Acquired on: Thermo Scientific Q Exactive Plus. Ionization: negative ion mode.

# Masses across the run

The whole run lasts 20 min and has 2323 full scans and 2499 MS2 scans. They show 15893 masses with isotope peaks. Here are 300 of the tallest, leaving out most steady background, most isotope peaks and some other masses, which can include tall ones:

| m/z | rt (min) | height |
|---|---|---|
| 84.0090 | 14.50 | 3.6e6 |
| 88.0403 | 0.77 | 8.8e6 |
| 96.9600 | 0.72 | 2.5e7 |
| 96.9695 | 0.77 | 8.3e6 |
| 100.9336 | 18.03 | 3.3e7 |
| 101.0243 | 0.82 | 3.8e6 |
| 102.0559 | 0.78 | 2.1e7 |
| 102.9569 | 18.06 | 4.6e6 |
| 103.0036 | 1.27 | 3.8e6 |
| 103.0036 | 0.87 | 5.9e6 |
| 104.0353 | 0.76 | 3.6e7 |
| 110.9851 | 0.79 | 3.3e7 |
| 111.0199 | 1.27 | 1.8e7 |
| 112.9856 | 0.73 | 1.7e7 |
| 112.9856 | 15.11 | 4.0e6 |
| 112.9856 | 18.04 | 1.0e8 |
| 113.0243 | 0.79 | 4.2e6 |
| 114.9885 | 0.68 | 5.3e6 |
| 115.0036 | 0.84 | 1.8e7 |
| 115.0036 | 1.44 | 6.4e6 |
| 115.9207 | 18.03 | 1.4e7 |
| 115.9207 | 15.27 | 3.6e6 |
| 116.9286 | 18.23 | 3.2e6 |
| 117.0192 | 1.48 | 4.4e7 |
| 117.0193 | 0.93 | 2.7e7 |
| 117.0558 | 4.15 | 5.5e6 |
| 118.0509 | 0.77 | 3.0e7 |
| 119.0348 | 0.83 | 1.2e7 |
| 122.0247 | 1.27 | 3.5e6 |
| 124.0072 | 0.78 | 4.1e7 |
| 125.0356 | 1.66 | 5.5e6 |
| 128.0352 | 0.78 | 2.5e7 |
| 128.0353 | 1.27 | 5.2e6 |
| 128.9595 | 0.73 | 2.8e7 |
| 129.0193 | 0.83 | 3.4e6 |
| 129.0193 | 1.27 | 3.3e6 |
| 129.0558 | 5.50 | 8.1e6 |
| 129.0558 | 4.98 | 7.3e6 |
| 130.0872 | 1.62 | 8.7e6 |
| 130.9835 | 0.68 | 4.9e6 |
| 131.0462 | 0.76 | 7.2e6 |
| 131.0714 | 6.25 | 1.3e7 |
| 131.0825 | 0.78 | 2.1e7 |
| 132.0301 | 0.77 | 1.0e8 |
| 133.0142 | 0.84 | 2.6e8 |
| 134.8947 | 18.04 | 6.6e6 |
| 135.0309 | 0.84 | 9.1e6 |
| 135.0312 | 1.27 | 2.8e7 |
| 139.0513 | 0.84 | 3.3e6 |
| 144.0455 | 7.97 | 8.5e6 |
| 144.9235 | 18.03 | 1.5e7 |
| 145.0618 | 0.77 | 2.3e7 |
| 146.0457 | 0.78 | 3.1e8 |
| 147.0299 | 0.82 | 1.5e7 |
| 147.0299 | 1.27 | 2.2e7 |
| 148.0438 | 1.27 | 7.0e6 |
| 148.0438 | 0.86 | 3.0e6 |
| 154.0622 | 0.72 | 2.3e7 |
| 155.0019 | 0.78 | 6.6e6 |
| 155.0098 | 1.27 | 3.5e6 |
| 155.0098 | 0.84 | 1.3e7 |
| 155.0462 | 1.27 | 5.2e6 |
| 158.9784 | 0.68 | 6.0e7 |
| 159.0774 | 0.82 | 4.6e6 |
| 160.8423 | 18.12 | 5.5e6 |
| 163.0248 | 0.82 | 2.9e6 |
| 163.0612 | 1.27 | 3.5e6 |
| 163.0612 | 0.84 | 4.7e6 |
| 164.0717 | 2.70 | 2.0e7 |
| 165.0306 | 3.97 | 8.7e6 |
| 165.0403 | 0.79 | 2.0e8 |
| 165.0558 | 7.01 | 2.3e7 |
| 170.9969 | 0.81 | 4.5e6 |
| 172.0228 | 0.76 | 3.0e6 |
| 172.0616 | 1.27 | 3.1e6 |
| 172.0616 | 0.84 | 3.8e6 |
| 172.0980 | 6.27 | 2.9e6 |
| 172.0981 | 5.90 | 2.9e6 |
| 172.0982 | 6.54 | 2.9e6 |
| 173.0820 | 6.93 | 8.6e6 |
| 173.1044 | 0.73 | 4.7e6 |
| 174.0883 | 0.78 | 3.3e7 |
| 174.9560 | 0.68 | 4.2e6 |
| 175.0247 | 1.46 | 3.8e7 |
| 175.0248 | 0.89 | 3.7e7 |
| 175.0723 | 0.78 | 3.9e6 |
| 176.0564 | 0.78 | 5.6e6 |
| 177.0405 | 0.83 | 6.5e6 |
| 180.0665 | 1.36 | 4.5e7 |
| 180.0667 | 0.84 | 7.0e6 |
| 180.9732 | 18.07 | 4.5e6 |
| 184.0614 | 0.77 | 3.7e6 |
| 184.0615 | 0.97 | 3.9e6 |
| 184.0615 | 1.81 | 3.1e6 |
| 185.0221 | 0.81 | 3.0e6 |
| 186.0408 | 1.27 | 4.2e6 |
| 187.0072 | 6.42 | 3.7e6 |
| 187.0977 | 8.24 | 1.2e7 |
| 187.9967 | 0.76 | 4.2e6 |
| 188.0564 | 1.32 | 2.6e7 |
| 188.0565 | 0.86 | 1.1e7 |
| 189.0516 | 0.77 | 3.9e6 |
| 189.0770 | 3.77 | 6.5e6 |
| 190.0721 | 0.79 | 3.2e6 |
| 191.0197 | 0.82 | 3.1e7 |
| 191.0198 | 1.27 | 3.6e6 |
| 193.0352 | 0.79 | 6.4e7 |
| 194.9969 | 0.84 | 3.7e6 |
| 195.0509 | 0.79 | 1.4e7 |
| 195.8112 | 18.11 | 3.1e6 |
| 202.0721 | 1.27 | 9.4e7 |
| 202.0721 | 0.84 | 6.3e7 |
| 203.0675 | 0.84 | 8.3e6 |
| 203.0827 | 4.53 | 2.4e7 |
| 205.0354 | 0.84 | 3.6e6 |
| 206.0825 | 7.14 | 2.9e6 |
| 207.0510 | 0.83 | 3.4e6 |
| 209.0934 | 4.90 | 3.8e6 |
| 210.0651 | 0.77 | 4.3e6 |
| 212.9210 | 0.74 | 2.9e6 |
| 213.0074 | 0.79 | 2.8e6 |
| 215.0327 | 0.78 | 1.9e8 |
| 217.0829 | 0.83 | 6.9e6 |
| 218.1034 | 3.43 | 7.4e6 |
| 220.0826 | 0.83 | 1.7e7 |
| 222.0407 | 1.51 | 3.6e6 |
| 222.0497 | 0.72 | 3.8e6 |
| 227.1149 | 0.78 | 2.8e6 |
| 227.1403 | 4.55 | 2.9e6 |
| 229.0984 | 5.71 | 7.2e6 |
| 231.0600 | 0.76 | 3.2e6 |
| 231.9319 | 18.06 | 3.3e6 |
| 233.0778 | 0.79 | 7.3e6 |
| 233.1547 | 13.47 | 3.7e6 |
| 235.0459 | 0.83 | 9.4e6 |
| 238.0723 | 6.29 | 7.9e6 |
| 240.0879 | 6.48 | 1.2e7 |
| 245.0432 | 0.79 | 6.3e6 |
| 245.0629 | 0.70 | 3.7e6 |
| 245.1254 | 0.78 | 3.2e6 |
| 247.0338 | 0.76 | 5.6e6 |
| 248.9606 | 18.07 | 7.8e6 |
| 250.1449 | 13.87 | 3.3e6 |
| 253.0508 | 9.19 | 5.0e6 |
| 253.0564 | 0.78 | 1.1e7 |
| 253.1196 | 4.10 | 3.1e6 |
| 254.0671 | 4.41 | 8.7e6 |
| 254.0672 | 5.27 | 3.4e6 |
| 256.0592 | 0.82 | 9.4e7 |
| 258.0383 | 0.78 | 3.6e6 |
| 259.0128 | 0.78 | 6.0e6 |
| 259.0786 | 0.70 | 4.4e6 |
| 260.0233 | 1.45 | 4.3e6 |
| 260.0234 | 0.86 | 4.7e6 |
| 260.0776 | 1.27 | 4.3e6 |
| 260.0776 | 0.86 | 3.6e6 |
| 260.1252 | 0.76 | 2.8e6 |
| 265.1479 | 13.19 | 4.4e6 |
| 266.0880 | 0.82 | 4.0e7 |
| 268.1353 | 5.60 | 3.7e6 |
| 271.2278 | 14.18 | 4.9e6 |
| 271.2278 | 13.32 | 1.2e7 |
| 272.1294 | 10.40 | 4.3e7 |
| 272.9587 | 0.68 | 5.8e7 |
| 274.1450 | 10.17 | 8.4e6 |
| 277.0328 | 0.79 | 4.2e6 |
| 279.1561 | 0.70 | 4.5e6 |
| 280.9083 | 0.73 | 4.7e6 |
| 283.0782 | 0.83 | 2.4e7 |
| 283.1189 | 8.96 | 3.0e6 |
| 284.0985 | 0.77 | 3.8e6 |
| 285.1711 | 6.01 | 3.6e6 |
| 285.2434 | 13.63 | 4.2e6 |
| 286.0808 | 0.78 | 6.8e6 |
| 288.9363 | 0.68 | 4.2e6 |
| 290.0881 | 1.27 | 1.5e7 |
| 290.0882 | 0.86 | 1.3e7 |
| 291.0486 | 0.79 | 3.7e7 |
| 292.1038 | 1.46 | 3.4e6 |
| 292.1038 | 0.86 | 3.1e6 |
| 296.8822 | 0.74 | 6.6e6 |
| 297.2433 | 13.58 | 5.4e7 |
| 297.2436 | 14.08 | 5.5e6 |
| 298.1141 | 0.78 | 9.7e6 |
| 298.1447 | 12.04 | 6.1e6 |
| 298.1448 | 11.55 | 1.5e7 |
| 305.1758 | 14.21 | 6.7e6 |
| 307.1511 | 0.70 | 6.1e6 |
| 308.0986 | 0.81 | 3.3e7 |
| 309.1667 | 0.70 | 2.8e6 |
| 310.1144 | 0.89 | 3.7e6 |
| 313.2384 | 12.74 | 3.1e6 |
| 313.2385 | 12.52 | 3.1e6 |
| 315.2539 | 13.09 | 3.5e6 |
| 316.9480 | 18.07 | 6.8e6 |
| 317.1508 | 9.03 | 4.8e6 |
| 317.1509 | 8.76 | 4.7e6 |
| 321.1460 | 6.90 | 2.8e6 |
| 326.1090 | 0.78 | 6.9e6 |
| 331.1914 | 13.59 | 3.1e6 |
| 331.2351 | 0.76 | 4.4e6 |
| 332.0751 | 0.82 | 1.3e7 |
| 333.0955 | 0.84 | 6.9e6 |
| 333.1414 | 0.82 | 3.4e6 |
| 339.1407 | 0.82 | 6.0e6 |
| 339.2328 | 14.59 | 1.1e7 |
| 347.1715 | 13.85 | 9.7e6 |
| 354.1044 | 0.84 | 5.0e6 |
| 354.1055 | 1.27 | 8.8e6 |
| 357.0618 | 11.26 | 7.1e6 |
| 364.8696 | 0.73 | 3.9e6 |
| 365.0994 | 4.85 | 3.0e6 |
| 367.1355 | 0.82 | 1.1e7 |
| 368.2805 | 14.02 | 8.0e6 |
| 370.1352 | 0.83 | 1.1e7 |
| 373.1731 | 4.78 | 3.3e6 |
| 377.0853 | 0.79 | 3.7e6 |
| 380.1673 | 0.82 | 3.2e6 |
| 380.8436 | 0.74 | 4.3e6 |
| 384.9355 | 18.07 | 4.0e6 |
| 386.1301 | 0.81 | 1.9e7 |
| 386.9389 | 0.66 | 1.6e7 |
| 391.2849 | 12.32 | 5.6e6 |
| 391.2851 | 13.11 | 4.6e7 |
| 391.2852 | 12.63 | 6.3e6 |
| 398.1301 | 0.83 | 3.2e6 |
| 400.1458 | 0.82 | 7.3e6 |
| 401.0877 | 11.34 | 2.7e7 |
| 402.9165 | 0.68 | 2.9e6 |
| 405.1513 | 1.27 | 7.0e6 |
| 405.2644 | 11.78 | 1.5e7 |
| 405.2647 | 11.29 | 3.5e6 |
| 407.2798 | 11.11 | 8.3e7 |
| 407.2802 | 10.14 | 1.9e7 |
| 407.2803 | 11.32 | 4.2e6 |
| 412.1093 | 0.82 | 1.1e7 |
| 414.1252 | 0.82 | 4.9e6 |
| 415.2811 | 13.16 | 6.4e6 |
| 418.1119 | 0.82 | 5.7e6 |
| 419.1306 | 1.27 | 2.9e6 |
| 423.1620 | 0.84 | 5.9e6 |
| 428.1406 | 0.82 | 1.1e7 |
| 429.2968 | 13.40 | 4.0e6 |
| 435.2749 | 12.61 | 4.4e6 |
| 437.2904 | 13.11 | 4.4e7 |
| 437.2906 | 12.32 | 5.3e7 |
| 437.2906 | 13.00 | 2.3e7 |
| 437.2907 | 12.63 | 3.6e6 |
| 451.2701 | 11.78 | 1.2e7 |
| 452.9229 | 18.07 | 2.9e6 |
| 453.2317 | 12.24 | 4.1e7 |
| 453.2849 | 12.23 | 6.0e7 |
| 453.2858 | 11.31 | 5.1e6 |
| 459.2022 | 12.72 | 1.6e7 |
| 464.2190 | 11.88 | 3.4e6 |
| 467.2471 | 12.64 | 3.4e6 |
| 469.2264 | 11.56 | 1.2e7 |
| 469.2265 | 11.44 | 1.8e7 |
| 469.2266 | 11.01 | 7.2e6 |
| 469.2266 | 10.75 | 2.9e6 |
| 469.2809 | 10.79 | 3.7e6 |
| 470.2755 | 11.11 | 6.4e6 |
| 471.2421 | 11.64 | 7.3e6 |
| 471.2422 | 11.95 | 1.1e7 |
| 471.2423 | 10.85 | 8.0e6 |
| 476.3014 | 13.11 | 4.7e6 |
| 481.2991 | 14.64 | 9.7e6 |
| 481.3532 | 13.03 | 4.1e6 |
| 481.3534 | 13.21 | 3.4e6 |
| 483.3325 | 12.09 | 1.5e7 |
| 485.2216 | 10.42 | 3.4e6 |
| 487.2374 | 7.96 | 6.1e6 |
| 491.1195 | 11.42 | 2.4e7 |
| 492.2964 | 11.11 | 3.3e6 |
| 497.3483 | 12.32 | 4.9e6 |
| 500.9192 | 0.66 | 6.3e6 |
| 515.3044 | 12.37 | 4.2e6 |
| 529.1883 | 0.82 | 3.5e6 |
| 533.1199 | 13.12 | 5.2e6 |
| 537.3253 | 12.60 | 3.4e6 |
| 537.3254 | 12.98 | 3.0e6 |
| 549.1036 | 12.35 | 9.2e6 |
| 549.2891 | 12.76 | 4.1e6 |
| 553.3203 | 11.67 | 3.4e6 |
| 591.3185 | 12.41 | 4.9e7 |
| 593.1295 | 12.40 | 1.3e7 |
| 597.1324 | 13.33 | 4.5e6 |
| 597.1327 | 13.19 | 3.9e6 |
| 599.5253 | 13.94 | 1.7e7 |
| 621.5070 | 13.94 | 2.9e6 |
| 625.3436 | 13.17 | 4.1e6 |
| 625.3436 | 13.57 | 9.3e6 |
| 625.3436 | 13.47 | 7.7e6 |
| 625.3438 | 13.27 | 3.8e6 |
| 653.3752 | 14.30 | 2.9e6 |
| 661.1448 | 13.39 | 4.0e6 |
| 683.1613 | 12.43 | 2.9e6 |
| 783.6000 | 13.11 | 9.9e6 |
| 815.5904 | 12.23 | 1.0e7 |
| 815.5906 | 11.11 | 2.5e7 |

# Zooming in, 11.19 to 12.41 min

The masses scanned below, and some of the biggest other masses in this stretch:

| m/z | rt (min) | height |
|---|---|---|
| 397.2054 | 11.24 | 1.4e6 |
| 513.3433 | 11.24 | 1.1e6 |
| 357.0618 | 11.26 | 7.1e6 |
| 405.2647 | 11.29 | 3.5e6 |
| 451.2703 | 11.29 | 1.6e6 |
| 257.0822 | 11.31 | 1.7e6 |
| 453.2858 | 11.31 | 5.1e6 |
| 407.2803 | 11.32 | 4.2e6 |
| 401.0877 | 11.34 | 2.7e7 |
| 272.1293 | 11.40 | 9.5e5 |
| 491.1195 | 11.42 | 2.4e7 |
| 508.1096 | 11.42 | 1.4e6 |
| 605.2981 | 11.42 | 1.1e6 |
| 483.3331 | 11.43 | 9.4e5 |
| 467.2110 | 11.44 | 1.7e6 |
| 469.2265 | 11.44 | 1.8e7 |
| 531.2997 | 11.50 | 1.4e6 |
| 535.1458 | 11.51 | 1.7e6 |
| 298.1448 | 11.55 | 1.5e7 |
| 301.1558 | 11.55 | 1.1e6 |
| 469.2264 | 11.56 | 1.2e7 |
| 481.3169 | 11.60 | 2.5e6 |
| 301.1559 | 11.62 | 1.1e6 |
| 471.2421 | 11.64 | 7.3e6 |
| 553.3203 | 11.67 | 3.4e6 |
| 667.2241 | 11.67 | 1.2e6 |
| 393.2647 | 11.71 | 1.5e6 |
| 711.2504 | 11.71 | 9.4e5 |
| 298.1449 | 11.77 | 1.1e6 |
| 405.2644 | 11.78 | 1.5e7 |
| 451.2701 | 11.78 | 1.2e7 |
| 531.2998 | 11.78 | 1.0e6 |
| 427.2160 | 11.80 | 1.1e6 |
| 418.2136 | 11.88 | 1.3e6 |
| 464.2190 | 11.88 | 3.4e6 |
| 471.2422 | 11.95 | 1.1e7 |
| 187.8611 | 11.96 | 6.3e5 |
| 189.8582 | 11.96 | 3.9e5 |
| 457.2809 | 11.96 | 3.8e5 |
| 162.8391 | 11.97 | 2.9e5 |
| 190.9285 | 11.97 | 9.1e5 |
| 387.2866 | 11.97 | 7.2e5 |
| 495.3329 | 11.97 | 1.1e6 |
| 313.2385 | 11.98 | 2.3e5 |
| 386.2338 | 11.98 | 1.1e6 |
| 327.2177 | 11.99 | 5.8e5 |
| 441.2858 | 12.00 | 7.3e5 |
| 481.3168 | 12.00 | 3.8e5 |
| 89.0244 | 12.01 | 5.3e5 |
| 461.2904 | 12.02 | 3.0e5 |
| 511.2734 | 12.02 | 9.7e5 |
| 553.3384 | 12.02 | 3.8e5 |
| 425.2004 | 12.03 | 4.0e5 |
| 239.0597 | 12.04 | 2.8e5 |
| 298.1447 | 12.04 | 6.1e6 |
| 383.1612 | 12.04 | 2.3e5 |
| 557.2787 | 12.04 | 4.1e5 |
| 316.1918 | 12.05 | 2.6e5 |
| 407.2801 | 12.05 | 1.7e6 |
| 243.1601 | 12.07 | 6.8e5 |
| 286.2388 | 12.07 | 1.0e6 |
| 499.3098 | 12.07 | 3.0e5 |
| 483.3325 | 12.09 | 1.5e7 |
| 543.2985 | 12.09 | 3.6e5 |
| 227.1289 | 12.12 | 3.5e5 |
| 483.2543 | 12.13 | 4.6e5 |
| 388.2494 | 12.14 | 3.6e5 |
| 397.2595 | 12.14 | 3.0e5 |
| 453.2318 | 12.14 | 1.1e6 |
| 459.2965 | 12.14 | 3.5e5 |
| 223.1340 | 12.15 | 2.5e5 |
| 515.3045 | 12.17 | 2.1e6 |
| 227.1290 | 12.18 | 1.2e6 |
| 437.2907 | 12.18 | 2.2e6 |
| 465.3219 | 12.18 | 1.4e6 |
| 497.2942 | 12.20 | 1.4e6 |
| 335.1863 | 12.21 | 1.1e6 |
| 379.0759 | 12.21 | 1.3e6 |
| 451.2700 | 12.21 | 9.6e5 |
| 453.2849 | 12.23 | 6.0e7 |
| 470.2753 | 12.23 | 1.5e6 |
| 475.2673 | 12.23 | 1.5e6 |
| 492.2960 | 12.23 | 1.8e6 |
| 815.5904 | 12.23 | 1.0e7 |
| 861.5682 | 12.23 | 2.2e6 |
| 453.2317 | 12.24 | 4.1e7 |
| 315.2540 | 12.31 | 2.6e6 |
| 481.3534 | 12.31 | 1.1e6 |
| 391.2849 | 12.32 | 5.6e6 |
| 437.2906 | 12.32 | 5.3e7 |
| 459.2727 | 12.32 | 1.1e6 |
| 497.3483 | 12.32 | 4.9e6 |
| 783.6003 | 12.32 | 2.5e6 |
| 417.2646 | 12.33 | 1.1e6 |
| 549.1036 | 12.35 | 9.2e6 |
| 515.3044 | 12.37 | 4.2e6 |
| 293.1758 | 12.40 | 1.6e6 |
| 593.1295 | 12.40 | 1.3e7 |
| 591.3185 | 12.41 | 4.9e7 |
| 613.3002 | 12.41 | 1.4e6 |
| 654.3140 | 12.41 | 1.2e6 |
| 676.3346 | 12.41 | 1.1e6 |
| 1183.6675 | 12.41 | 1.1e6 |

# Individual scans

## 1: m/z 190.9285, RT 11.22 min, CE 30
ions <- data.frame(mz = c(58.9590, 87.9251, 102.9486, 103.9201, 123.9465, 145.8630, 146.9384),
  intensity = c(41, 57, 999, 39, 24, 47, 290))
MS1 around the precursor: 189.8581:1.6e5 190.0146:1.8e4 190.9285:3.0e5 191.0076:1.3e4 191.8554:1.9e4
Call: Likely inorganic or metal-containing ion. (p = 0.80)

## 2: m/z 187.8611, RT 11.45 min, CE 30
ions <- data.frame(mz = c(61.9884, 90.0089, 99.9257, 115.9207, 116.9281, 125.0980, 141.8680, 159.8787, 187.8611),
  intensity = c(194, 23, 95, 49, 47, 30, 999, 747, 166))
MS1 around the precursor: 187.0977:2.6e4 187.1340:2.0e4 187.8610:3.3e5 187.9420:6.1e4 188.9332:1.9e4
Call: Likely inorganic or metal-containing ion. (p = 0.80)

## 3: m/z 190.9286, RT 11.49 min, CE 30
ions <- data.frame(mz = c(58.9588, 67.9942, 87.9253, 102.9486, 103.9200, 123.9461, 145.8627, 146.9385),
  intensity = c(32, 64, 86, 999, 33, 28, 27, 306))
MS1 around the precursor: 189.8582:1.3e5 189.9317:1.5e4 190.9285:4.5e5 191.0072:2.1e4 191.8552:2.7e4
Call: Likely inorganic or metal-containing ion. (p = 0.80)

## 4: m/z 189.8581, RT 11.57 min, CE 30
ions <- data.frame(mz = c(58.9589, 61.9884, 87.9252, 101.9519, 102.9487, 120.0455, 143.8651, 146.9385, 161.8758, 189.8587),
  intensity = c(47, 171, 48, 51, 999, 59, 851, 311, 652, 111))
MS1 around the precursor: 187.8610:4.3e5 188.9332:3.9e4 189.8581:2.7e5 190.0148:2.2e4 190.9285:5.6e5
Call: Likely inorganic or metal-containing ion. (p = 0.80)

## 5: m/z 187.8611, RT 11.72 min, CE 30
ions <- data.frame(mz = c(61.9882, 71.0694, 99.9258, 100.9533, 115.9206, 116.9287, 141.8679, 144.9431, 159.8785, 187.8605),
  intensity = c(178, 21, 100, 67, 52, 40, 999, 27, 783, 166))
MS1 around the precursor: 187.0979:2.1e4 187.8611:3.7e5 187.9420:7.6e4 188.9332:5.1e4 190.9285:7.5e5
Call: Likely inorganic or metal-containing ion. (p = 0.80)

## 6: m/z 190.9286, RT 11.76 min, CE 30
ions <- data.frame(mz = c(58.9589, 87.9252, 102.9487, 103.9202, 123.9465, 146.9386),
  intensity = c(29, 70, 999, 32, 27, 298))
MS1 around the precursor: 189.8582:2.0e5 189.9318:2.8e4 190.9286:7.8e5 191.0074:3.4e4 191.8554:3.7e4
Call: Likely inorganic or metal-containing ion. (p = 0.80)

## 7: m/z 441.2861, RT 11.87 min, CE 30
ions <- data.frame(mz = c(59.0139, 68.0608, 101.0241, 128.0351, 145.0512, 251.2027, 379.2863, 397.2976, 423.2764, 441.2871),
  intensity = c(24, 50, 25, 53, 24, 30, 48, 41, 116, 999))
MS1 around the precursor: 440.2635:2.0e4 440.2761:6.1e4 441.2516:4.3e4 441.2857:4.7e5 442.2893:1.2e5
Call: Ion C24H41O7-, likely [M-H]- of C24H42O7; structure open. (p = 0.82).
Fragment ions:
59.0139 C2H3O2-
101.0241 C4H5O3-
145.0512 C6H9O4-
379.2863 C23H39O4- (CH2O3 lost)
423.2764 C24H39O6- (H2O lost)
441.2871 precursor

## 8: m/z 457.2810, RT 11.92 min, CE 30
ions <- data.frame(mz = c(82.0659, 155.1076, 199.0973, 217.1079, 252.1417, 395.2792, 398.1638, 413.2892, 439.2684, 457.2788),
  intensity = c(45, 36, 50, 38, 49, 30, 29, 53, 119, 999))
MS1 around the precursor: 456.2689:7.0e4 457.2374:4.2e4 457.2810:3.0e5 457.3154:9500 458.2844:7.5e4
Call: Tentative composition C24H41O8-. (p = 0.69).
Fragment ions:
155.1076 C9H15O2-
199.0973 C10H15O4-
217.1079 C10H17O5-
395.2792 C23H39O5- (CH2O3 lost)
413.2892 C23H41O6- (CO2 lost)
439.2684 C24H39O7- (H2O lost)
457.2788 precursor

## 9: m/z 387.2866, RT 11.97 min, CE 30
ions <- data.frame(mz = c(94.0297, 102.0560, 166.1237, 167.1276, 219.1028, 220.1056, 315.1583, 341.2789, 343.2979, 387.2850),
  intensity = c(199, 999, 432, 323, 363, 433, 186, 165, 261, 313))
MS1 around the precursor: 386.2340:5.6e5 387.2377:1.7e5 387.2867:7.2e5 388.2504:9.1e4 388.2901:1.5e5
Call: Tentative composition C20H39N2O5-. (p = 0.89).
Fragment ions:
94.0297 C5H4NO-
102.0560 C4H8NO2-
166.1237 C10H16NO-
387.2850 precursor

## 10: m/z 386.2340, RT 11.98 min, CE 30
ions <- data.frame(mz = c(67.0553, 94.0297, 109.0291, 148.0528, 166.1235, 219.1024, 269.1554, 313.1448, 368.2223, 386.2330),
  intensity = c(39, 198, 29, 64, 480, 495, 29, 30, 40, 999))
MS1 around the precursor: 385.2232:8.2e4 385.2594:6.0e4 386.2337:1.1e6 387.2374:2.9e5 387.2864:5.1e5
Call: The ion is C23H32NO4-. (p = 0.98).
Fragment ions:
67.0553 C5H7-
94.0297 C5H4NO-
109.0291 C6H5O2-
148.0528 C9H8O2-•
166.1235 C10H16NO-
219.1024 C13H15O3-
269.1554 C18H21O2-
313.1448 C19H21O4- (C4H11N lost)
368.2223 C23H30NO3- (H2O lost)
386.2330 precursor

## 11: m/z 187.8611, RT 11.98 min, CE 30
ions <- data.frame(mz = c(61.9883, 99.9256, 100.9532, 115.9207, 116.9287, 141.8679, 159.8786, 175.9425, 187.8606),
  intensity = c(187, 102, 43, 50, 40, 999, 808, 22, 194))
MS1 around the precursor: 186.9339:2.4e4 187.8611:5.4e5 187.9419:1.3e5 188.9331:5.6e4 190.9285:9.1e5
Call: Likely inorganic or metal-containing ion. (p = 0.80)

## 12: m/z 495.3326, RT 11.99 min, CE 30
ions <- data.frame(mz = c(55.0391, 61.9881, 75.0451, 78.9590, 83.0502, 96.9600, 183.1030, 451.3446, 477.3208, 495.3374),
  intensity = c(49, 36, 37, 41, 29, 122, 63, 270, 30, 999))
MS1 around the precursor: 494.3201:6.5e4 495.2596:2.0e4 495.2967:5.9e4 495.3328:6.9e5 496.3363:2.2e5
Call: Losses from the precursor: H2O to 477.3208. Formula: undetermined. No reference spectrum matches.

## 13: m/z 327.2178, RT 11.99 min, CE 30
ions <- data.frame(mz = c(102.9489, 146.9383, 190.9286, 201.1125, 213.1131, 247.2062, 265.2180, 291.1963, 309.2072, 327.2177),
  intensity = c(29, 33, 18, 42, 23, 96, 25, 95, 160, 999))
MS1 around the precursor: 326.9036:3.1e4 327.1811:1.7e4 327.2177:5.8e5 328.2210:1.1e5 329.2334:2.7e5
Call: Ion C18H31O5-, likely [M-H]- of C18H32O5; structure open. (p = 0.96).
Structure candidates for C18H32O5 [M-H]-, most likely first:
CCCCCC(O)C1C=CC(CCCCCCCC(=O)O)OO1: 0.08
none of these: 0.92
Fragment ions:
201.1125 C10H17O4-
213.1131 C11H17O4-
247.2062 C17H27O- (CH4O4 lost)
265.2180 C17H29O2- (CH2O3 lost)
291.1963 C18H27O3- (2 H2O lost)
309.2072 C18H29O4- (H2O lost)
327.2177 precursor

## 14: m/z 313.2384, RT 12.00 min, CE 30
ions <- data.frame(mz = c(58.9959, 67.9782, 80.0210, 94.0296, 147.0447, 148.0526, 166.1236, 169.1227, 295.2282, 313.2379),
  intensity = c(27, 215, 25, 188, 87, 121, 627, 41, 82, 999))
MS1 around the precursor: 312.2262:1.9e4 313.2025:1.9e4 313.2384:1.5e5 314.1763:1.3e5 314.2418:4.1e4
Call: The ion is C18H33O4-. This scan alone may not settle the call.

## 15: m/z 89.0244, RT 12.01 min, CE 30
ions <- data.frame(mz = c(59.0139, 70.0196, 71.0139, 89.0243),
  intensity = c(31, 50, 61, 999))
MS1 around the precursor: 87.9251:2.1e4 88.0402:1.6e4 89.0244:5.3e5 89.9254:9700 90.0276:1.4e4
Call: Ion C3H5O3-, likely [M-H]- of C3H6O3; structure open. (p = 0.88).
Fragment ions:
59.0139 C2H3O2- (CH2O lost)
71.0139 C3H3O2- (H2O lost)
89.0243 precursor

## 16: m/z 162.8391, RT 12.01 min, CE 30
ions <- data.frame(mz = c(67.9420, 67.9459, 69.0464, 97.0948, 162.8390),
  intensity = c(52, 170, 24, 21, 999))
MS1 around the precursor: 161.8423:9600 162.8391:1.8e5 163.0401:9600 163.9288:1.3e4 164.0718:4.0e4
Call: Likely inorganic or metal-containing ion. (p = 0.65)

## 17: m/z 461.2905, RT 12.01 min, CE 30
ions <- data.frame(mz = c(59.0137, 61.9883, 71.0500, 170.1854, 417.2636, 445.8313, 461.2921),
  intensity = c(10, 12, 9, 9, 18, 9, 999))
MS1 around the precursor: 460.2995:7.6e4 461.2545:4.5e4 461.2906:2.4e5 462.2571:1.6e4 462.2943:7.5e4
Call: Tentative composition C27H41O6-. (p = 0.68).
Fragment ions:
59.0137 C2H3O2-
71.0500 C4H7O-
417.2636 C25H37O5- (C2H4O lost)
461.2921 precursor

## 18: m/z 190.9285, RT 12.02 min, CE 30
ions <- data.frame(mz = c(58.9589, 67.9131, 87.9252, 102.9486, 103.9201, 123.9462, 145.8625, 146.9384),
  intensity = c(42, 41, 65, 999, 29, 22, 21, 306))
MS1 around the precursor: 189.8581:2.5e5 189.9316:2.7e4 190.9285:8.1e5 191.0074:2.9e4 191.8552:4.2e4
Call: Likely inorganic or metal-containing ion. (p = 0.80)

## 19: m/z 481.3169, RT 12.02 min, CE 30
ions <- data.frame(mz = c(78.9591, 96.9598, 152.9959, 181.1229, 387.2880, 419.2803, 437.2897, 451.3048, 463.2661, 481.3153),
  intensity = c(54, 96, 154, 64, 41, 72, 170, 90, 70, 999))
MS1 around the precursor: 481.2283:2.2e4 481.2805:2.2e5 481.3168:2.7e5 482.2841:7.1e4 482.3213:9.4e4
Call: Tentative composition C27H45O7-. This scan alone may not settle the call. The spectrum may be mixed.

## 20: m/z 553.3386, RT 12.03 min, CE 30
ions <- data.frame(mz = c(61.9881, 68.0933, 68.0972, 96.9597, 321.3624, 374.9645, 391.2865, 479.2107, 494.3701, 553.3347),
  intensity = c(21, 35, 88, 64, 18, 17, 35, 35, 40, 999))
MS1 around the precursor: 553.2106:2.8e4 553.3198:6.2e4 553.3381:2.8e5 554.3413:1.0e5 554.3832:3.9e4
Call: The ion is C30H49O9-. This scan alone may not settle the call.

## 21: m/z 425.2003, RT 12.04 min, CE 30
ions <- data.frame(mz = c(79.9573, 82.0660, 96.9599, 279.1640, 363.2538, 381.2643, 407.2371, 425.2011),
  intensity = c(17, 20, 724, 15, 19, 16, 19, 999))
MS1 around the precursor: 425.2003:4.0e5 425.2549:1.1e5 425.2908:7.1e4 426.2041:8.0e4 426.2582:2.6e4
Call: Ion C22H33O6S-, likely [M-H]- of C22H34O6S; structure open. (p = 0.94).
Fragment ions:
96.9599 HO4S-
425.2011 precursor

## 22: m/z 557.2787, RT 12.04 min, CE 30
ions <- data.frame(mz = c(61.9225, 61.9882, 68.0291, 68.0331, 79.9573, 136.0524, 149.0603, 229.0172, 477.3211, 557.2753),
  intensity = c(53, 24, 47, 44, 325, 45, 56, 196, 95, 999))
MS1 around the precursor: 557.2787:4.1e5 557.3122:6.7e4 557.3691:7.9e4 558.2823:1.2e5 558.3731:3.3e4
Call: The ion is C28H45O9S-. (p = 0.96). Likely class: Steroids and steroid derivatives. This ion alone may not settle the call.
Fragment ions:
136.0524 C8H8O2-•
149.0603 C9H9O2-
229.0172 C9H9O5S-
477.3211 C28H45O6- (SO3 lost)
557.2753 precursor

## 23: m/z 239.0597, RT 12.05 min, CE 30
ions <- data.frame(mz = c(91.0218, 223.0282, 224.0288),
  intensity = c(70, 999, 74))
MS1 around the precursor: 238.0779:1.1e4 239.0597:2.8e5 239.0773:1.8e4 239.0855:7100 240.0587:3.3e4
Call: Candidate ion formulas, none certain: C8H15O6S- 0.84. If right, neutral C8H16O6S, [M-H]-. Under C8H15O6S-: fragment formulas: 223.0282 C7H11O6S-, 91.0218 C3H7OS-. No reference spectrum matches.

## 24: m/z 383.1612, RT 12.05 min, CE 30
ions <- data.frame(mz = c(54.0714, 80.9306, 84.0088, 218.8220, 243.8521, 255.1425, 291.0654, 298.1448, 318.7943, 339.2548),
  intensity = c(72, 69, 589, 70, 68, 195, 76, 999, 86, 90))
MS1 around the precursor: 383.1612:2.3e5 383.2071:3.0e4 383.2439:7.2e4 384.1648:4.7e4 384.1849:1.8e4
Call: Tentative composition C21H23N2O5-. (p = 0.83).
Fragment ions:
84.0088 C3H2NO2-
291.0654 C18H11O4-
298.1448 C18H20NO3- (C3H3NO2 lost)

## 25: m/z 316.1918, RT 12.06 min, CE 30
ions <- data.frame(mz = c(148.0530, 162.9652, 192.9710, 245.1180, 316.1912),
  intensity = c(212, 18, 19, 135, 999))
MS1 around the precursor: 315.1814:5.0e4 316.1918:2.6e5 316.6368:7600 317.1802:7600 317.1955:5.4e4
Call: Ion C19H26NO3-, likely [M-H]- of C19H27NO3; structure open. (p = 0.70).
Fragment ions:
148.0530 C9H8O2-•
245.1180 C15H17O3- (C4H9N lost)
316.1912 precursor

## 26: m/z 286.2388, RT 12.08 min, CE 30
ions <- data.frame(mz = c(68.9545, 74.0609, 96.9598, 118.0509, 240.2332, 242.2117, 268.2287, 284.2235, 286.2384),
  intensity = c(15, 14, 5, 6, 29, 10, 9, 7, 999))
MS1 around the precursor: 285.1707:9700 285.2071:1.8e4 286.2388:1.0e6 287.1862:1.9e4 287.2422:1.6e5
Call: The ion is C16H32NO3-. (p = 1.00).
Fragment ions:
74.0609 C3H8NO-
118.0509 C4H8NO3-
240.2332 C15H30NO- (CH2O2 lost)
242.2117 C14H28NO2- (C2H4O lost)
268.2287 C16H30NO2- (H2O lost)
286.2384 precursor

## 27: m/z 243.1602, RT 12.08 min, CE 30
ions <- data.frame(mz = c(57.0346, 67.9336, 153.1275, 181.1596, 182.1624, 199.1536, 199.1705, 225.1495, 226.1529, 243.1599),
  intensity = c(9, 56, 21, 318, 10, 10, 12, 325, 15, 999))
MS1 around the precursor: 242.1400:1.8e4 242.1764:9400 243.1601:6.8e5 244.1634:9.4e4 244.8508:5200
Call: [M-H]- of C13H24O4; probably Brassylic acid, O=C(O)CCCCCCCCCCCC(=O)O or a near isomer. (p = 0.85). Likely class: Fatty Acyls.
Fragment ions:
153.1275 C10H17O- (C3H6O3 lost)
181.1596 C12H21O- (CH2O3 lost)
225.1495 C13H21O3- (H2O lost)
243.1599 precursor

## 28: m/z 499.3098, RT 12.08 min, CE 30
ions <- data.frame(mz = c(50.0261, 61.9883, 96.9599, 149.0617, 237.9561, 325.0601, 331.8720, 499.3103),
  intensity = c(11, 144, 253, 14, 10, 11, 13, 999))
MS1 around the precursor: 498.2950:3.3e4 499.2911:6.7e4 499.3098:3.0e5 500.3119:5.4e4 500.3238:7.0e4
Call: The ion is C27H47O6S-. (p = 0.96). Likely class: Steroids and steroid derivatives. This scan alone may not settle the call.
Fragment ions:
96.9599 HO4S-
499.3103 precursor

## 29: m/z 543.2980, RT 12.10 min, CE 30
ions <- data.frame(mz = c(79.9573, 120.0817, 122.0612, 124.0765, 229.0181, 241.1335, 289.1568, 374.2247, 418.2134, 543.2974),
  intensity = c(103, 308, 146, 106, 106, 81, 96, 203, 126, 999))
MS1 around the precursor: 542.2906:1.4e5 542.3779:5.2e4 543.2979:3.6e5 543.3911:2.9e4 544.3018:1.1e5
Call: Tentative composition C28H47O8S-. This ion alone may not settle the call.

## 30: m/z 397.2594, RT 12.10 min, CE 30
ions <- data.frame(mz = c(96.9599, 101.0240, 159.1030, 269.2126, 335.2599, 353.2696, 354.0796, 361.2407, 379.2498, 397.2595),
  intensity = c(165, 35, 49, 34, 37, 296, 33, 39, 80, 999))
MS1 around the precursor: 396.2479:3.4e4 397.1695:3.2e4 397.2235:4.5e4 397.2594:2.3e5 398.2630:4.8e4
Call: Ion C22H37O6-, likely [M-H]- of C22H38O6; structure open. (p = 0.87).
Fragment ions:
101.0240 C4H5O3-
159.1030 C8H15O3-
269.2126 C16H29O3-
335.2599 C21H35O3- (CH2O3 lost)
353.2696 C21H37O4- (CO2 lost)
379.2498 C22H35O5- (H2O lost)
397.2595 precursor

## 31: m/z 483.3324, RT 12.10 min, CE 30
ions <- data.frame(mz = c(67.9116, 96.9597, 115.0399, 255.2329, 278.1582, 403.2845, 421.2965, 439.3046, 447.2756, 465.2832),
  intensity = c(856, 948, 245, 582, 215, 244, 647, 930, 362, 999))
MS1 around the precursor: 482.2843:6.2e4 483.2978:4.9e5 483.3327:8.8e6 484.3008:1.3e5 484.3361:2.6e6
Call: Formula: undetermined. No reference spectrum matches.

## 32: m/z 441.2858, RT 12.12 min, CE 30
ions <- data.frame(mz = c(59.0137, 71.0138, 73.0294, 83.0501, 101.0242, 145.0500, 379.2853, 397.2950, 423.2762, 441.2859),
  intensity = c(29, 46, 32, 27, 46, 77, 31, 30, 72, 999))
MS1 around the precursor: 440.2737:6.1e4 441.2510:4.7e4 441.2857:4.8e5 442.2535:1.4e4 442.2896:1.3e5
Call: The ion is C24H41O7-. (p = 0.99).
Fragment ions:
59.0137 C2H3O2-
71.0138 C3H3O2-
73.0294 C3H5O2-
83.0501 C5H7O-
101.0242 C4H5O3-
145.0500 C6H9O4-
379.2853 C23H39O4- (CH2O3 lost)
397.2950 C23H41O5- (CO2 lost)
423.2762 C24H39O6- (H2O lost)
441.2859 precursor

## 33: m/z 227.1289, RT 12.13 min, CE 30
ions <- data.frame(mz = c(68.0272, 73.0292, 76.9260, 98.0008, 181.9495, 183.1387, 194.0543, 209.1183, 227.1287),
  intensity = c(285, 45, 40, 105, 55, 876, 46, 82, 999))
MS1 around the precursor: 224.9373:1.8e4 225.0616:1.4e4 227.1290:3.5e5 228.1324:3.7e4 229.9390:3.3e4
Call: Tentatively the lipid FA 12:2;O2 (C12H20O4, [M-H]-). (p = 0.56).
Fragment ions:
73.0292 C3H5O2-
98.0008 C4H2O3-•
183.1387 C11H19O2- (CO2 lost)
209.1183 C12H17O3- (H2O lost)
227.1287 precursor

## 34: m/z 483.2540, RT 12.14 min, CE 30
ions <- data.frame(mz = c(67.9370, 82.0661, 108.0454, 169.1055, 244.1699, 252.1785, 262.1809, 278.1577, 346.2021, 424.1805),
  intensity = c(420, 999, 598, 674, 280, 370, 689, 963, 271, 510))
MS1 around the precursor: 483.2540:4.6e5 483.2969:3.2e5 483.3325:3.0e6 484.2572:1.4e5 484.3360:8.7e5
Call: Losses from the precursor: C3H9N to 424.1805. Candidate ion formulas, none certain: C24H39N2O6S- 0.26. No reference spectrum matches. The spectrum may be mixed.

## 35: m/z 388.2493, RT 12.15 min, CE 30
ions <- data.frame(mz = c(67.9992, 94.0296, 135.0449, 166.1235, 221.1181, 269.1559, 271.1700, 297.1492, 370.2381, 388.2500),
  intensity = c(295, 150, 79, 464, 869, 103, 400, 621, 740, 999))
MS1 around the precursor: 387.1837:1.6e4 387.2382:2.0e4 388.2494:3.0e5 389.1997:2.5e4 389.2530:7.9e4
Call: Tentative composition C23H34NO4-. (p = 0.70).
Fragment ions:
94.0296 C5H4NO-
135.0449 C8H7O2-
166.1235 C10H16NO-
221.1181 C13H17O3-
271.1700 C18H23O2-
370.2381 C23H32NO3- (H2O lost)
388.2500 precursor

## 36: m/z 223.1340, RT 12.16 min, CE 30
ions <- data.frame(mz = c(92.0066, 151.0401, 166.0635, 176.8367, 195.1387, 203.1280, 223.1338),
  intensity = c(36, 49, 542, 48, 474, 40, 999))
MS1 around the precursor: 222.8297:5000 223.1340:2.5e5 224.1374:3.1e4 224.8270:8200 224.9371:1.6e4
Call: Ion C13H19O3-, likely [M-H]- of C13H20O3; structure open. (p = 0.99).
Fragment ions:
151.0401 C8H7O3- (C5H12 lost)
166.0635 C9H10O3-•
195.1387 C12H19O2- (CO lost)
223.1338 precursor

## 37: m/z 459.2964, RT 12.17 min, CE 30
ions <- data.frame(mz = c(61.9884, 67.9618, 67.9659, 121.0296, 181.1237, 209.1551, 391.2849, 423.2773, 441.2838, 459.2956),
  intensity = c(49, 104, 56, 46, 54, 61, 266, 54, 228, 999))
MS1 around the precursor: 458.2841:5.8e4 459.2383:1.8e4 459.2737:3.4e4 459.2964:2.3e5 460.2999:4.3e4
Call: Tentative composition C24H43O8-. This ion alone may not settle the call.

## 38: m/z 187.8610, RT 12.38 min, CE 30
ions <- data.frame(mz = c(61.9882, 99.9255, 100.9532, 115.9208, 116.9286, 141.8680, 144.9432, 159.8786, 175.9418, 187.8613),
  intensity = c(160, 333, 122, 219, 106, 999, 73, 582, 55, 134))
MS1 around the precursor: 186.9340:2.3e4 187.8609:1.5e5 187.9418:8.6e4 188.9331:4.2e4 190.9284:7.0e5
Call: Likely inorganic or metal-containing ion. (p = 0.80)

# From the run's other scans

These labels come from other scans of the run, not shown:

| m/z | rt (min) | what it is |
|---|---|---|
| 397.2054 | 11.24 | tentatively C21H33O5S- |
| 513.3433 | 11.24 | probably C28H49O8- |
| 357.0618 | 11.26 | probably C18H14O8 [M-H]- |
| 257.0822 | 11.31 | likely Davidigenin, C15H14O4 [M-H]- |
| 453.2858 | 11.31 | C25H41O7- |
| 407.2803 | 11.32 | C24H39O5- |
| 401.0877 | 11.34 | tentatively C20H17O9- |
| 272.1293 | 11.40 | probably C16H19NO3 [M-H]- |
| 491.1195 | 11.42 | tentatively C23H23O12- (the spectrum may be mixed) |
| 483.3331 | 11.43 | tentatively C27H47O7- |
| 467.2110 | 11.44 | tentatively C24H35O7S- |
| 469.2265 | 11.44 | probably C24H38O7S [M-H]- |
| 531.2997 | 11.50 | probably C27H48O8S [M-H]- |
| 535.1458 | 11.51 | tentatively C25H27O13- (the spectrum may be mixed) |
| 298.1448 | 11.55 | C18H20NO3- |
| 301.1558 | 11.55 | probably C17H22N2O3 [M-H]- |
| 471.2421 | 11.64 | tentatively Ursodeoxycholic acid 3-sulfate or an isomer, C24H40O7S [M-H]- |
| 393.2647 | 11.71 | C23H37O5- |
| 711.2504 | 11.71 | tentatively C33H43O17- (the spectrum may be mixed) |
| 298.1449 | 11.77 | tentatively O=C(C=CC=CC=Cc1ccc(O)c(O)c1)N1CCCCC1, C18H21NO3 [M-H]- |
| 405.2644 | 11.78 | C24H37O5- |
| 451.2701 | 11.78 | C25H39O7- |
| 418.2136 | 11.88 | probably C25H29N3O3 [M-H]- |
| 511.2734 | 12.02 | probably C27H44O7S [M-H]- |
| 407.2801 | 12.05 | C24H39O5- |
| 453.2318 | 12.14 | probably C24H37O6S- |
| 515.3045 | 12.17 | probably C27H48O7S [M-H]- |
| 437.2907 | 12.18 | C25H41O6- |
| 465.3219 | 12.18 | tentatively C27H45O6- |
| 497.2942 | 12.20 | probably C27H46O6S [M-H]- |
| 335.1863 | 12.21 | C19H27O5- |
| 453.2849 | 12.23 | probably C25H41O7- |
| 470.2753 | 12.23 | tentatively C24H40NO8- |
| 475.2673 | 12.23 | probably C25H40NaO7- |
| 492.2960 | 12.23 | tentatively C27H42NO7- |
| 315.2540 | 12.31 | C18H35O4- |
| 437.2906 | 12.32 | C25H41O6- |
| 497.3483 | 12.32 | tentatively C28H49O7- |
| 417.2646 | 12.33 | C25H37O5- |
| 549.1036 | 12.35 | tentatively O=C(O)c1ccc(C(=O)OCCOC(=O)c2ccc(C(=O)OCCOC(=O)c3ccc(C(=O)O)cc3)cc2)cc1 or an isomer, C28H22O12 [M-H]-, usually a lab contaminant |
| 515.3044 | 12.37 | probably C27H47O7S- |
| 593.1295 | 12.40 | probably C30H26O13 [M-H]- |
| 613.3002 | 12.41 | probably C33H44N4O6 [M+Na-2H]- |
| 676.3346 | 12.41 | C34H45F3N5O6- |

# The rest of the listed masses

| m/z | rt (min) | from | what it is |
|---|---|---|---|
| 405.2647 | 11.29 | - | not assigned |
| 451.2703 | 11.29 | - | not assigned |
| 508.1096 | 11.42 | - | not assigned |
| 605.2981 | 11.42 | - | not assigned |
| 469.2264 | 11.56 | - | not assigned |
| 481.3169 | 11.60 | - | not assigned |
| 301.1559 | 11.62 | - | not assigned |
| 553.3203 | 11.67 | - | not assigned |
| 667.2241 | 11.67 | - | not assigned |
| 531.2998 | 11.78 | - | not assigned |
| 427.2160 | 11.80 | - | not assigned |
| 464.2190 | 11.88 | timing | probably [M+HCOO]- of the molecule that gives 418.2136 (C25H29N3O3) |
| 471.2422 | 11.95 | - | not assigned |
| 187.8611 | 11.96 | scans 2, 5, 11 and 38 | probably an inorganic or metal-containing ion |
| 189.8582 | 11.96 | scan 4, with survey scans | probably an isotope peak of 187.8611 |
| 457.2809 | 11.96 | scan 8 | tentatively C24H41O8- |
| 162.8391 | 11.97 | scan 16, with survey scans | probably an isotope peak of 160.8420 |
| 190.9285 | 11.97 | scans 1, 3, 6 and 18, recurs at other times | probably an inorganic or metal-containing ion (perhaps background, or a peak's tail) |
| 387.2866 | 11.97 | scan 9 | tentatively C20H39N2O5- |
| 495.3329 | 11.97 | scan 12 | not assigned |
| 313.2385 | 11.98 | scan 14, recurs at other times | probably C18H33O4- (perhaps background, or a peak's tail) |
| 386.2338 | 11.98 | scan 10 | C23H32NO4- |
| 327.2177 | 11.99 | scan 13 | probably C18H32O5 [M-H]- |
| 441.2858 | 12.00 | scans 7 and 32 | probably C24H42O7 [M-H]- |
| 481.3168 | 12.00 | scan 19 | tentatively C27H45O7- (the spectrum may be mixed) |
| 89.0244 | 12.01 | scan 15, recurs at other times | probably C3H6O3 [M-H]- (perhaps background, or a peak's tail) |
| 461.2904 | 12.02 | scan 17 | tentatively C27H41O6- |
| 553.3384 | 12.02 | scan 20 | probably C30H49O9- |
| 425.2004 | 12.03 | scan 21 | probably C22H34O6S [M-H]- |
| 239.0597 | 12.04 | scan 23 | not assigned |
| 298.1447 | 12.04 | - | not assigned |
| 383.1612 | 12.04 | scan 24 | tentatively C21H23N2O5- |
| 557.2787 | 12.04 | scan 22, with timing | probably [M+HCOO]- of the molecule that gives 511.2734 (C27H44O7S) |
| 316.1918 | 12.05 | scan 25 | probably C19H27NO3 [M-H]- |
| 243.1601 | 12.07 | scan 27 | likely Brassylic acid or an isomer, C13H24O4 [M-H]-, usually a lab contaminant |
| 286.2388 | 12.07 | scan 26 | C16H32NO3- |
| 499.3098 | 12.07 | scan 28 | probably C27H47O6S- |
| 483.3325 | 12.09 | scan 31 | not assigned |
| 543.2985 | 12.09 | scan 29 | tentatively C28H47O8S- |
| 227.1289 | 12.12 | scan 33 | tentatively FA 12:2;O2, C12H20O4 [M-H]-, usually a lab contaminant |
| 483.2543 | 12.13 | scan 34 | not assigned |
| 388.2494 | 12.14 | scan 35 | tentatively C23H34NO4- |
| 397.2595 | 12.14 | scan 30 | probably C22H38O6 [M-H]- |
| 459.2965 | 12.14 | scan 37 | tentatively C24H43O8- |
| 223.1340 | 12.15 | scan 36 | probably C13H20O3 [M-H]- |
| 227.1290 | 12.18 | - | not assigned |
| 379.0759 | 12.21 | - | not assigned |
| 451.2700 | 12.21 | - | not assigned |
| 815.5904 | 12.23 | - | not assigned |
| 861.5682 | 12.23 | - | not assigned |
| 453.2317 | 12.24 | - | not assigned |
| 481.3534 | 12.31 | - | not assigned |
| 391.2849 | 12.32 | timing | probably [M-H]- of the molecule that gives 437.2906 (C24H40O4) |
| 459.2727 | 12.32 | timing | probably [M-H+HCOONa]- of the molecule that gives 437.2906 (C24H40O4) |
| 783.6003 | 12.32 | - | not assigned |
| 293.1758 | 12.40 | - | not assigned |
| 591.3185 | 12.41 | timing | probably [M-H]- of the molecule that gives 613.3002 (C33H44N4O6) |
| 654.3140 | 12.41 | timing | probably [M+NO3]- of the molecule that gives 613.3002 (C33H44N4O6) |
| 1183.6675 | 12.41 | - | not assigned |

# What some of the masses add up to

- At 11.88 min, 2 masses probably come from one molecule, C25H29N3O3: 418.2136 [M-H]- and 464.2190 [M+HCOO]-.
- At 12.02 min, 2 masses probably come from one molecule, C27H44O7S: 511.2734 [M-H]- and 557.2787 [M+HCOO]-.
- At 12.32 min, 3 masses probably come from one molecule, C24H40O4: 437.2906 [M+HCOO]-, 391.2849 [M-H]- and 459.2727 [M-H+HCOONa]-.
- At 12.41 min, 3 masses probably come from one molecule, C33H44N4O6: 613.3002 [M+Na-2H]-, 591.3185 [M-H]- and 654.3140 [M+NO3]-.